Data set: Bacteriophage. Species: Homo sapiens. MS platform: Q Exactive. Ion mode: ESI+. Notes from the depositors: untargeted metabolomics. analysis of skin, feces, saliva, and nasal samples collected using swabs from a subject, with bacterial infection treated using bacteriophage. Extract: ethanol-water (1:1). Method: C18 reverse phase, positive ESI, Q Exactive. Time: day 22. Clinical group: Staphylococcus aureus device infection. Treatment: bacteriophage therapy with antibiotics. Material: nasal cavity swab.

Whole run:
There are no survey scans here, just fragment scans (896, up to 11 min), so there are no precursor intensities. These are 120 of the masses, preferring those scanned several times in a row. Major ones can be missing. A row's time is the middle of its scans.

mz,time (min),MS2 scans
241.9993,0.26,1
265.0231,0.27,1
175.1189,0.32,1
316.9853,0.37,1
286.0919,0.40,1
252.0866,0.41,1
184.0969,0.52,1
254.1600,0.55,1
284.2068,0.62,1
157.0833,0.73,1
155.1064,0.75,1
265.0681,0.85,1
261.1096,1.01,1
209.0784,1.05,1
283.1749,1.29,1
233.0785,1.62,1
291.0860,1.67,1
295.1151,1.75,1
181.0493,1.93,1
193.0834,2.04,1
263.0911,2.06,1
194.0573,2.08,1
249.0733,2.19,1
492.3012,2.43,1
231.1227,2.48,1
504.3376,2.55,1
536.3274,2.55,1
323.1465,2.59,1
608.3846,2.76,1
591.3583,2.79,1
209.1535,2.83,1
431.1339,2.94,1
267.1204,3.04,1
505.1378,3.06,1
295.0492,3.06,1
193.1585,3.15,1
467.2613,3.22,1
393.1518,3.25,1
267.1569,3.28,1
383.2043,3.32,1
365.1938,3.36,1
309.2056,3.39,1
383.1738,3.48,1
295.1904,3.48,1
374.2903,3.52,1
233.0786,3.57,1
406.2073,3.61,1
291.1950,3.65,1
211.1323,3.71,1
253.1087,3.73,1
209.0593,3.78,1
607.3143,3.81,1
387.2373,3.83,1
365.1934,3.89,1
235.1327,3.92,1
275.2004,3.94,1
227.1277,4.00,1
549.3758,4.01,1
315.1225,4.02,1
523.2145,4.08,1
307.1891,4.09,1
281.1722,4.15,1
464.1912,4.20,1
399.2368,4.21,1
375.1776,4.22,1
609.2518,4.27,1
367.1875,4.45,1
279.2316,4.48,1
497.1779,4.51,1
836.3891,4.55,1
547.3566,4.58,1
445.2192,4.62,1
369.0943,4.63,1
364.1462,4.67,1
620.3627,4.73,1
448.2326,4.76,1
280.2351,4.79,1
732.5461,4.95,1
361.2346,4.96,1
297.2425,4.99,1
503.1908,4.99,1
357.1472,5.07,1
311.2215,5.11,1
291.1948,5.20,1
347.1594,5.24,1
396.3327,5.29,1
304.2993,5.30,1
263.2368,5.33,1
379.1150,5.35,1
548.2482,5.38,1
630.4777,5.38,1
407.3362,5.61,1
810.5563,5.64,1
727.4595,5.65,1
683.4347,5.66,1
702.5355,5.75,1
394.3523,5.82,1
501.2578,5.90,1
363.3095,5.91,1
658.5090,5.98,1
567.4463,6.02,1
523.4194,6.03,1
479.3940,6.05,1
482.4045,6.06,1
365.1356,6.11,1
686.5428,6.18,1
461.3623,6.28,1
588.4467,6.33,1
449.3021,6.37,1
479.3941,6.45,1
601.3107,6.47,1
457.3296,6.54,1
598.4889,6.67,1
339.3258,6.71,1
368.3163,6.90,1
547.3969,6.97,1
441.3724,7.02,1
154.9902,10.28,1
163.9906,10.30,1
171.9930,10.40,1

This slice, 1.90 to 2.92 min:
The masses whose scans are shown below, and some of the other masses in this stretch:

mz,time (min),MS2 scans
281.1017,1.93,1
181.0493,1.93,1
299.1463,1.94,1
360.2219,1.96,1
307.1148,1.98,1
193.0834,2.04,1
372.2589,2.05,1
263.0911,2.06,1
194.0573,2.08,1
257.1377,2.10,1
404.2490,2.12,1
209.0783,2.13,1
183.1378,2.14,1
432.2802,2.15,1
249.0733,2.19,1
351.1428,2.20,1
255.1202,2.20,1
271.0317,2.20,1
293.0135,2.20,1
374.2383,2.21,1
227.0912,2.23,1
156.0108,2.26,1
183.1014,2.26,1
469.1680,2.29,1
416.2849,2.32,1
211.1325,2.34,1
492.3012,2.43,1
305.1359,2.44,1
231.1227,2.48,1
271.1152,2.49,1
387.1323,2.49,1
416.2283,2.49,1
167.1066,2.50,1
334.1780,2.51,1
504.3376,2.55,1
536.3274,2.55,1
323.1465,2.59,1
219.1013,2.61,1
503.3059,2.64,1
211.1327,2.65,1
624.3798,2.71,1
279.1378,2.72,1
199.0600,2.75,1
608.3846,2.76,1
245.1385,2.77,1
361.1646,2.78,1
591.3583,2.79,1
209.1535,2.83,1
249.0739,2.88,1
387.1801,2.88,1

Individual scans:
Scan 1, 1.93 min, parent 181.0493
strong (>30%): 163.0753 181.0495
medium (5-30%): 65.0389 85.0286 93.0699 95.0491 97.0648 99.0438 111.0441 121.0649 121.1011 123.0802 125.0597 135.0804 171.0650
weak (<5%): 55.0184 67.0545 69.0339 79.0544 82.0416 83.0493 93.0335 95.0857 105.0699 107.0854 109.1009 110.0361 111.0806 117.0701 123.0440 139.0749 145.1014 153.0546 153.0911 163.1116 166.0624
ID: The ion is C9H9O4+.

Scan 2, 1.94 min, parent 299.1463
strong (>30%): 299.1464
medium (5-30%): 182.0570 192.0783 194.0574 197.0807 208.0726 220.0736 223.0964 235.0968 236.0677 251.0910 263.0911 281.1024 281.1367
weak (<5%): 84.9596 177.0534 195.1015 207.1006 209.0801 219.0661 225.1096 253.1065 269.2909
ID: Best ion formula, uncertain: C13H24NaO6+. A better scan would help confirm this.

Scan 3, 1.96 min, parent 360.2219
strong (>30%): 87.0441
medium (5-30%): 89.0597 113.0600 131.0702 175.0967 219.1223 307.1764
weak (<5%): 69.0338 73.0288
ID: Small ions: 131.0702 C6H11O3+, 113.0600 C6H9O2+, 89.0597 C4H9O2+, 87.0441 C4H7O2+. Formula: undetermined. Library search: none.

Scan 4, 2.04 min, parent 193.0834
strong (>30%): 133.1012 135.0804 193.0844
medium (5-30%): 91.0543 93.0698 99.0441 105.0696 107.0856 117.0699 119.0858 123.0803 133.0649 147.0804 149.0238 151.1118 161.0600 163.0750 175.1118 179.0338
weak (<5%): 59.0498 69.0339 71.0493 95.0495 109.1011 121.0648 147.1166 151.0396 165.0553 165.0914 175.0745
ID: Best ion formula, uncertain: C9H14NaO3+. Confidence 0.72.
Peak formulas, by exact mass:
59.0498 C3H7O+
71.0493 C4H7O+
91.0543 C7H7+
93.0698 C7H9+
95.0495 C6H7O+ (loss of C3H7NaO2)
99.0441 C5H7O2+ (loss of C4H7NaO)
105.0696 C8H9+
107.0856 C8H11+ (loss of CH3NaO3)
109.1011 C8H13+ (loss of CHNaO3)
117.0699 C9H9+
119.0858 C9H11+
123.0803 C8H11O+ (loss of CH3NaO2)
133.0649 C9H9O+
135.0804 C9H11O+
193.0844 precursor

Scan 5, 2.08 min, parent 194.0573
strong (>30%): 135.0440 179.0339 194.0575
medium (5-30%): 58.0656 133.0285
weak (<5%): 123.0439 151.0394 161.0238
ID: Reads as calcium adduct ion (CaC4H14N2O4+). Confidence 0.63.

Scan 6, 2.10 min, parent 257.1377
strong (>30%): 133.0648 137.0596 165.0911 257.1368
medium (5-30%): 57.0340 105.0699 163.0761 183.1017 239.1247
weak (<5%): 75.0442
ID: Tentatively 2-[4-(3-Hydroxypropyl)-2-methoxyphenoxy]-1,3-propanediol, COc1cc(CCCO)ccc1OC(CO)CO (C13H20O5, [M+H]+). Confidence 0.65. Class: Phenol ethers.
Ranked candidates for C13H20O5 [M+H]+:
2-[4-(3-Hydroxypropyl)-2-methoxyphenoxy]-1,3-propanediol, COc1cc(CCCO)ccc1OC(CO)CO: 65%
other: 35%
Peak formulas, by exact mass:
57.0340 C3H5O+
75.0442 C3H7O2+
105.0699 C8H9+
133.0648 C9H9O+
137.0596 C8H9O2+
163.0761 C10H11O2+
165.0911 C10H13O2+ (loss of C3H8O3)
183.1017 C10H15O3+ (loss of C3H6O2)
257.1368 precursor

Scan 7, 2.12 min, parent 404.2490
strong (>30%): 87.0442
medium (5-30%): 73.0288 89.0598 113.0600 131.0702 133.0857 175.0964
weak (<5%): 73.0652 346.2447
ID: Small ions: 133.0857 C6H13O3+, 131.0702 C6H11O3+, 113.0600 C6H9O2+, 89.0598 C4H9O2+, 87.0442 C4H7O2+, 73.0288 C3H5O2+. Formula: undetermined. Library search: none.

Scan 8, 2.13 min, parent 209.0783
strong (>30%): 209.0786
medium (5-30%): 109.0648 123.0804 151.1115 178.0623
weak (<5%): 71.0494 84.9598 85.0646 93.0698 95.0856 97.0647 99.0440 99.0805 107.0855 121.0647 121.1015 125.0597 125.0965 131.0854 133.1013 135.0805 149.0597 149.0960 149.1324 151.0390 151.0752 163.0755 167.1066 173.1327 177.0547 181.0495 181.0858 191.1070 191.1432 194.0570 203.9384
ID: Likely formula C9H14O4 ([M+Na]+, ion C9H14NaO4+). This ion alone may not settle the call. Confidence 0.84.
Peak formulas, by exact mass:
71.0494 C4H7O+
85.0646 C5H9O+
93.0698 C7H9+
95.0856 C7H11+
97.0647 C6H9O+
99.0440 C5H7O2+
99.0805 C6H11O+
107.0855 C8H11+
109.0648 C7H9O+
121.0647 C8H9O+
123.0804 C8H11O+ (loss of CH3NaO3)
125.0597 C7H9O2+ (loss of C2H5NaO2)
125.0965 C8H13O+ (loss of CHNaO3)
135.0805 C9H11O+
149.0597 C9H9O2+
151.0752 C9H11O2+
209.0786 precursor

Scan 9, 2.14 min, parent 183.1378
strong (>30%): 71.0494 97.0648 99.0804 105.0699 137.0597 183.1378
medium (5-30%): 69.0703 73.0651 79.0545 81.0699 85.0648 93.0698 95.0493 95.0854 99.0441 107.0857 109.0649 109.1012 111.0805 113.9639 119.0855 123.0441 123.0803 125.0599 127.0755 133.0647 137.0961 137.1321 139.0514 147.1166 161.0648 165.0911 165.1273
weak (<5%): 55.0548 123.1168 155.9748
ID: Likely formula C11H18O2 ([M+H]+, ion C11H19O2+). Confidence 0.81.
Peak formulas, by exact mass:
55.0548 C4H7+
69.0703 C5H9+
71.0494 C4H7O+
73.0651 C4H9O+
79.0545 C6H7+
81.0699 C6H9+
85.0648 C5H9O+ (loss of C6H10O)
93.0698 C7H9+ (loss of C4H10O2)
95.0493 C6H7O+ (loss of C5H12O)
95.0854 C7H11+ (loss of C4H8O2)
97.0648 C6H9O+ (loss of C5H10O)
99.0441 C5H7O2+ (loss of C6H12)
99.0804 C6H11O+ (loss of C5H8O)
105.0699 C8H9+
107.0857 C8H11+ (loss of C3H8O2)
109.0649 C7H9O+ (loss of C4H10O)
109.1012 C8H13+ (loss of C3H6O2)
111.0805 C7H11O+ (loss of C4H8O)
119.0855 C9H11+
123.0803 C8H11O+ (loss of C3H8O)
123.1168 C9H15+ (loss of C2H4O2)
125.0599 C7H9O2+ (loss of C4H10)
127.0755 C7H11O2+ (loss of C4H8)
137.0961 C9H13O+ (loss of C2H6O)
137.1321 C10H17+ (loss of CH2O2)
147.1166 C11H15+ (loss of 2 H2O)
165.1273 C11H17O+ (loss of H2O)
183.1378 precursor

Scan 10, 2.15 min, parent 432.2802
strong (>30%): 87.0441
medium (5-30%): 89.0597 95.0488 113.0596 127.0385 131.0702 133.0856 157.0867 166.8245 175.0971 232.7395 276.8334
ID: Likely Nonaethylene glycol, OCCOCCOCCOCCOCCOCCOCCOCCOCCO (C18H38O10, [M+NH4]+). Confidence 0.77. Class: Organooxygen compounds.
Ranked candidates for C18H38O10 [M+NH4]+:
Nonaethylene glycol, OCCOCCOCCOCCOCCOCCOCCOCCOCCO: 77%
other: 23%
Peak formulas, by exact mass:
87.0441 C4H7O2+
89.0597 C4H9O2+ from *CCOCCO
95.0488 C6H7O+
113.0596 C6H9O2+
127.0385 C6H7O3+
131.0702 C6H11O3+
133.0856 C6H13O3+ from *CCOCCOCCO
157.0867 C8H13O3+
175.0971 C8H15O4+

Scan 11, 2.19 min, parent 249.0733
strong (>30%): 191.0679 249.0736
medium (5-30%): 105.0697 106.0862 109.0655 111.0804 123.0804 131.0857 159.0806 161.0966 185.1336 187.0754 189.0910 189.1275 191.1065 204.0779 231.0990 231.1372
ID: The ion is C11H14NaO5+. This ion alone may not settle the call.

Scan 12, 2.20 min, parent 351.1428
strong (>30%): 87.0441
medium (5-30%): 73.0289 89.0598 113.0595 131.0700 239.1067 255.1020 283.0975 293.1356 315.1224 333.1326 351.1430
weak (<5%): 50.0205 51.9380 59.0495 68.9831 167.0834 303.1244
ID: Losses from the precursor: 2 H2O to 315.1224. Ranked ion formulas (unconfirmed): C18H23O7+, score 0.86. If right, neutral C18H22O7, [M+H]+. Under C18H23O7+: assigned product ions: 333.1326 C18H21O6+, 315.1224 C18H19O5+, 283.0975 C17H15O4+, 255.1020 C16H15O3+, 239.1067 C16H15O2+, 131.0700 C6H11O3+, 113.0595 C6H9O2+, 89.0598 C4H9O2+, 87.0441 C4H7O2+, 73.0289 C3H5O2+, 59.0495 C3H7O+. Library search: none.

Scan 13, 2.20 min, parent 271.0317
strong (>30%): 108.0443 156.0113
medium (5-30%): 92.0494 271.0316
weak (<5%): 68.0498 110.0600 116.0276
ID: [M+H]+, C9H10N4O2S2, Cc1nnc(NS(=O)(=O)c2ccc(N)cc2)s1, sulfamethizole [level 2] Regioisomers cannot be ruled out by MS2. Class: Benzene and substituted derivatives.
Peak formulas, by exact mass:
92.0494 C6H6N+ from *c1ccc(N)cc1
108.0443 C6H6NO+
110.0600 C6H8NO+
116.0276 C3H6N3S+
156.0113 C6H6NO2S+ from *S(=O)(=O)c1ccc(N)cc1
271.0316 precursor

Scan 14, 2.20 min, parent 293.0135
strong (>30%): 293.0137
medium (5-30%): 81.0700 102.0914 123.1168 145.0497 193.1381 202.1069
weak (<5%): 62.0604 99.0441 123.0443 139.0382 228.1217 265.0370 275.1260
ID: Appears at about the same time as scan 13, and together they fit one molecule, C9H10N4O2S2, as [M+H]+ there and [M+Na]+ here. That would make the ion C9H10N4NaO2S2+.

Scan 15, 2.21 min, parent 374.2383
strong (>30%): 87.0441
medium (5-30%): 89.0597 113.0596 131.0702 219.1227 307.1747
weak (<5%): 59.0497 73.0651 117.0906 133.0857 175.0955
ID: Best ion formula, uncertain: C15H36NO9+. Confidence 0.66.
Ranked candidates for C15H32O9 [M+NH4]+:
COC(O)COCCOCCOCCOCCOCCOCCO: 41%
other: 59%
Peak formulas, by exact mass:
87.0441 C4H7O2+
89.0597 C4H9O2+
113.0596 C6H9O2+
131.0702 C6H11O3+
307.1747 C14H27O7+

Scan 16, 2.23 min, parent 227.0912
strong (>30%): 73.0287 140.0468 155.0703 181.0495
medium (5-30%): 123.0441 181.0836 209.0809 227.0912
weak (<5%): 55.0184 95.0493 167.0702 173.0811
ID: Likely COc1cc(C(=O)CCO)cc(OC)c1O (C11H14O5, [M+H]+). Confidence 0.73. Class: Organooxygen compounds.
Ranked candidates for C11H14O5 [M+H]+:
COc1cc(C(=O)CCO)cc(OC)c1O: 73%
other: 27%
Peak formulas, by exact mass:
55.0184 C3H3O+
73.0287 C3H5O2+
123.0441 C7H7O2+
140.0468 C7H8O3+•
155.0703 C8H11O3+ from *c1cc(OC)c(O)c(OC)c1
167.0702 C9H11O3+ (loss of C2H4O2)
181.0495 C9H9O4+ (loss of C2H6O)
209.0809 C11H13O4+ (loss of H2O)
227.0912 precursor

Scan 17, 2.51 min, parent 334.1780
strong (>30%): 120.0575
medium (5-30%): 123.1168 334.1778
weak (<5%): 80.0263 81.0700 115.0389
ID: Likely formula C16H28ClNO4 ([M+H]+, ion C16H29ClNO4+). Confidence 0.77.
Ranked candidates for C16H28ClNO4 [M+H]+:
CC1(C)CC(OC(=O)CCCC(=O)O)CC(C)(C)N1CCCl (in silico): 14%
other: 86%
Peak formulas, by exact mass:
81.0700 C6H9+
115.0389 C5H7O3+
120.0575 C5H11ClN+
123.1168 C9H15+
334.1778 precursor

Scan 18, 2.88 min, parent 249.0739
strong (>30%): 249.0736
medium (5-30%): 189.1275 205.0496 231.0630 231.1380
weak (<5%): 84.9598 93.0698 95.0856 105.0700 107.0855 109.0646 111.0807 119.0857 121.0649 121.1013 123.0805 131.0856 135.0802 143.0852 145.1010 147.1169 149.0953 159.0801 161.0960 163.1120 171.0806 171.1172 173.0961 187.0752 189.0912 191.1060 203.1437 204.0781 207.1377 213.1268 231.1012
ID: Likely formula C11H14O5 ([M+Na]+, ion C11H14NaO5+). Confidence 0.80.
Peak formulas, by exact mass:
93.0698 C7H9+
95.0856 C7H11+
105.0700 C8H9+
107.0855 C8H11+
109.0646 C7H9O+
111.0807 C7H11O+
119.0857 C9H11+
121.0649 C8H9O+
121.1013 C9H13+
123.0805 C8H11O+
131.0856 C10H11+
135.0802 C9H11O+
231.0630 C11H12NaO4+ (loss of H2O)
249.0736 precursor

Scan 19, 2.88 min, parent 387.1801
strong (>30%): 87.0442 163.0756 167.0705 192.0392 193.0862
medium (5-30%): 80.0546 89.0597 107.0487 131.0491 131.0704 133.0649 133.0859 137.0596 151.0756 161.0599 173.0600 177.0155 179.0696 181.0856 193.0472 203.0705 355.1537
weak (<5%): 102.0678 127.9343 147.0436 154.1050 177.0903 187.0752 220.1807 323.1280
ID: Best ion formula, uncertain: C22H27O6+. Confidence 0.63.
Peak formulas, by exact mass:
87.0442 C4H7O2+
107.0487 C7H7O+
131.0491 C9H7O+
131.0704 C6H11O3+
133.0649 C9H9O+
137.0596 C8H9O2+
147.0436 C9H7O2+
151.0756 C9H11O2+
161.0599 C10H9O2+
163.0756 C10H11O2+
167.0705 C9H11O3+
173.0600 C11H9O2+
177.0903 C11H13O2+
179.0696 C10H11O3+
181.0856 C10H13O3+
187.0752 C12H11O2+
193.0862 C11H13O3+
203.0705 C12H11O3+
323.1280 C20H19O4+
355.1537 C21H23O5+ (loss of CH4O)

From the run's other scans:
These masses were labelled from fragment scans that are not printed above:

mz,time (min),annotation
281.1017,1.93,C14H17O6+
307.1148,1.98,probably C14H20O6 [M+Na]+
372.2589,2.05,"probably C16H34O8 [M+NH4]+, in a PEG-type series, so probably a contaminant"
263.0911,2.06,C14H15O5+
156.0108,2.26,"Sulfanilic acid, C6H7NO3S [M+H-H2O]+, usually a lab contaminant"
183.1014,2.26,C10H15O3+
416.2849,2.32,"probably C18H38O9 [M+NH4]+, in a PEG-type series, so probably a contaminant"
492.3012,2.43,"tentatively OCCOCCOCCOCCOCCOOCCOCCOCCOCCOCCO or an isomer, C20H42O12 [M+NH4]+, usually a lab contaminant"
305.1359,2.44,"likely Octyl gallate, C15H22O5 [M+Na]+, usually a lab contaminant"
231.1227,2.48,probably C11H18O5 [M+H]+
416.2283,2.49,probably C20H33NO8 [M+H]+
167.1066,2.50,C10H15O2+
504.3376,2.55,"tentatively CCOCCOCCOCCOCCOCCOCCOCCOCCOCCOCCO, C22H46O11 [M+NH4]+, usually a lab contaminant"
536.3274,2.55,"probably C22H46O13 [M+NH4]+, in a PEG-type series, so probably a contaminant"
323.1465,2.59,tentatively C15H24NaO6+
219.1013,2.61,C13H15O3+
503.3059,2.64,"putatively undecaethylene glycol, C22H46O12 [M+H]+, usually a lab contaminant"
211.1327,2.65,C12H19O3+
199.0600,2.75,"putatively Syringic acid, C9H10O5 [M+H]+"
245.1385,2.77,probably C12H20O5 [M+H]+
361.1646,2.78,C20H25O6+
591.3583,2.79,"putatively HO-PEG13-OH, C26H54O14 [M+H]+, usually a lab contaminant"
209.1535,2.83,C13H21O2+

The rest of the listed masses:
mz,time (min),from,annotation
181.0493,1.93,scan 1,probably C9H9O4+
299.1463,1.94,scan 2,tentatively C13H24NaO6+
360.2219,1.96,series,"likely an ethoxylated polymer, one of a series with steps of C2H4O"
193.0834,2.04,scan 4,tentatively C9H14NaO3+
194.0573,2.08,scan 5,probably a calcium adduct ion
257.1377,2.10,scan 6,"tentatively 2-[4-(3-Hydroxypropyl)-2-methoxyphenoxy]-1,3-propanediol, C13H20O5 [M+H]+"
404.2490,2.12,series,"likely an ethoxylated polymer, one of a series with steps of C2H4O"
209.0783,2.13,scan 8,probably C9H14O4 [M+Na]+
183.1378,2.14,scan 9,probably C11H18O2 [M+H]+
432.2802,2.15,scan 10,"likely Nonaethylene glycol, C18H38O10 [M+NH4]+, usually a lab contaminant"
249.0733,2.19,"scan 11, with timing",probably [M+Na]+ of the molecule that gives 227.0912 (likely COc1cc(C(=O)CCO)cc(OC)c1O)
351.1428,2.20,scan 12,unknown
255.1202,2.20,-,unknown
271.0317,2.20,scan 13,"putatively sulfamethizole, C9H10N4O2S2 [M+H]+, often an added standard"
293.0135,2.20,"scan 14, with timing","probably [M+Na]+ of the molecule that gives 271.0317 (putatively sulfamethizole), often an added standard"
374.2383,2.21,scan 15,"tentatively C15H36NO9+, in a PEG-type series, so probably a contaminant"
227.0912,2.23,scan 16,"likely COc1cc(C(=O)CCO)cc(OC)c1O, C11H14O5 [M+H]+"
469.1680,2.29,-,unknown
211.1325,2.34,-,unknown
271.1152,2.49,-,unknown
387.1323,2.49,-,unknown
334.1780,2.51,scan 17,probably C16H28ClNO4 [M+H]+
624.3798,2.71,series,"likely an ethoxylated polymer, one of a series with steps of C2H4O"
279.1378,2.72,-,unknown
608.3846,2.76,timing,"probably [M+NH4]+ of the molecule that gives 591.3583 (putatively HO-PEG13-OH), usually a lab contaminant"
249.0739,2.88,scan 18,probably C11H14O5 [M+Na]+
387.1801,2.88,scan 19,tentatively C22H27O6+

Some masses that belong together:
- At 2.20 min, 2 masses probably come from one molecule, putatively sulfamethizole (C9H10N4O2S2), often an added standard: 271.0317 [M+H]+ and 293.0135 [M+Na]+.
- At 2.23 min, 2 masses probably come from one molecule, likely COc1cc(C(=O)CCO)cc(OC)c1O (C11H14O5): 227.0912 [M+H]+ and 249.0733 [M+Na]+.
- At 2.79 min, 2 masses probably come from one molecule, putatively HO-PEG13-OH (C26H54O14), usually a lab contaminant: 591.3583 [M+H]+ and 608.3846 [M+NH4]+.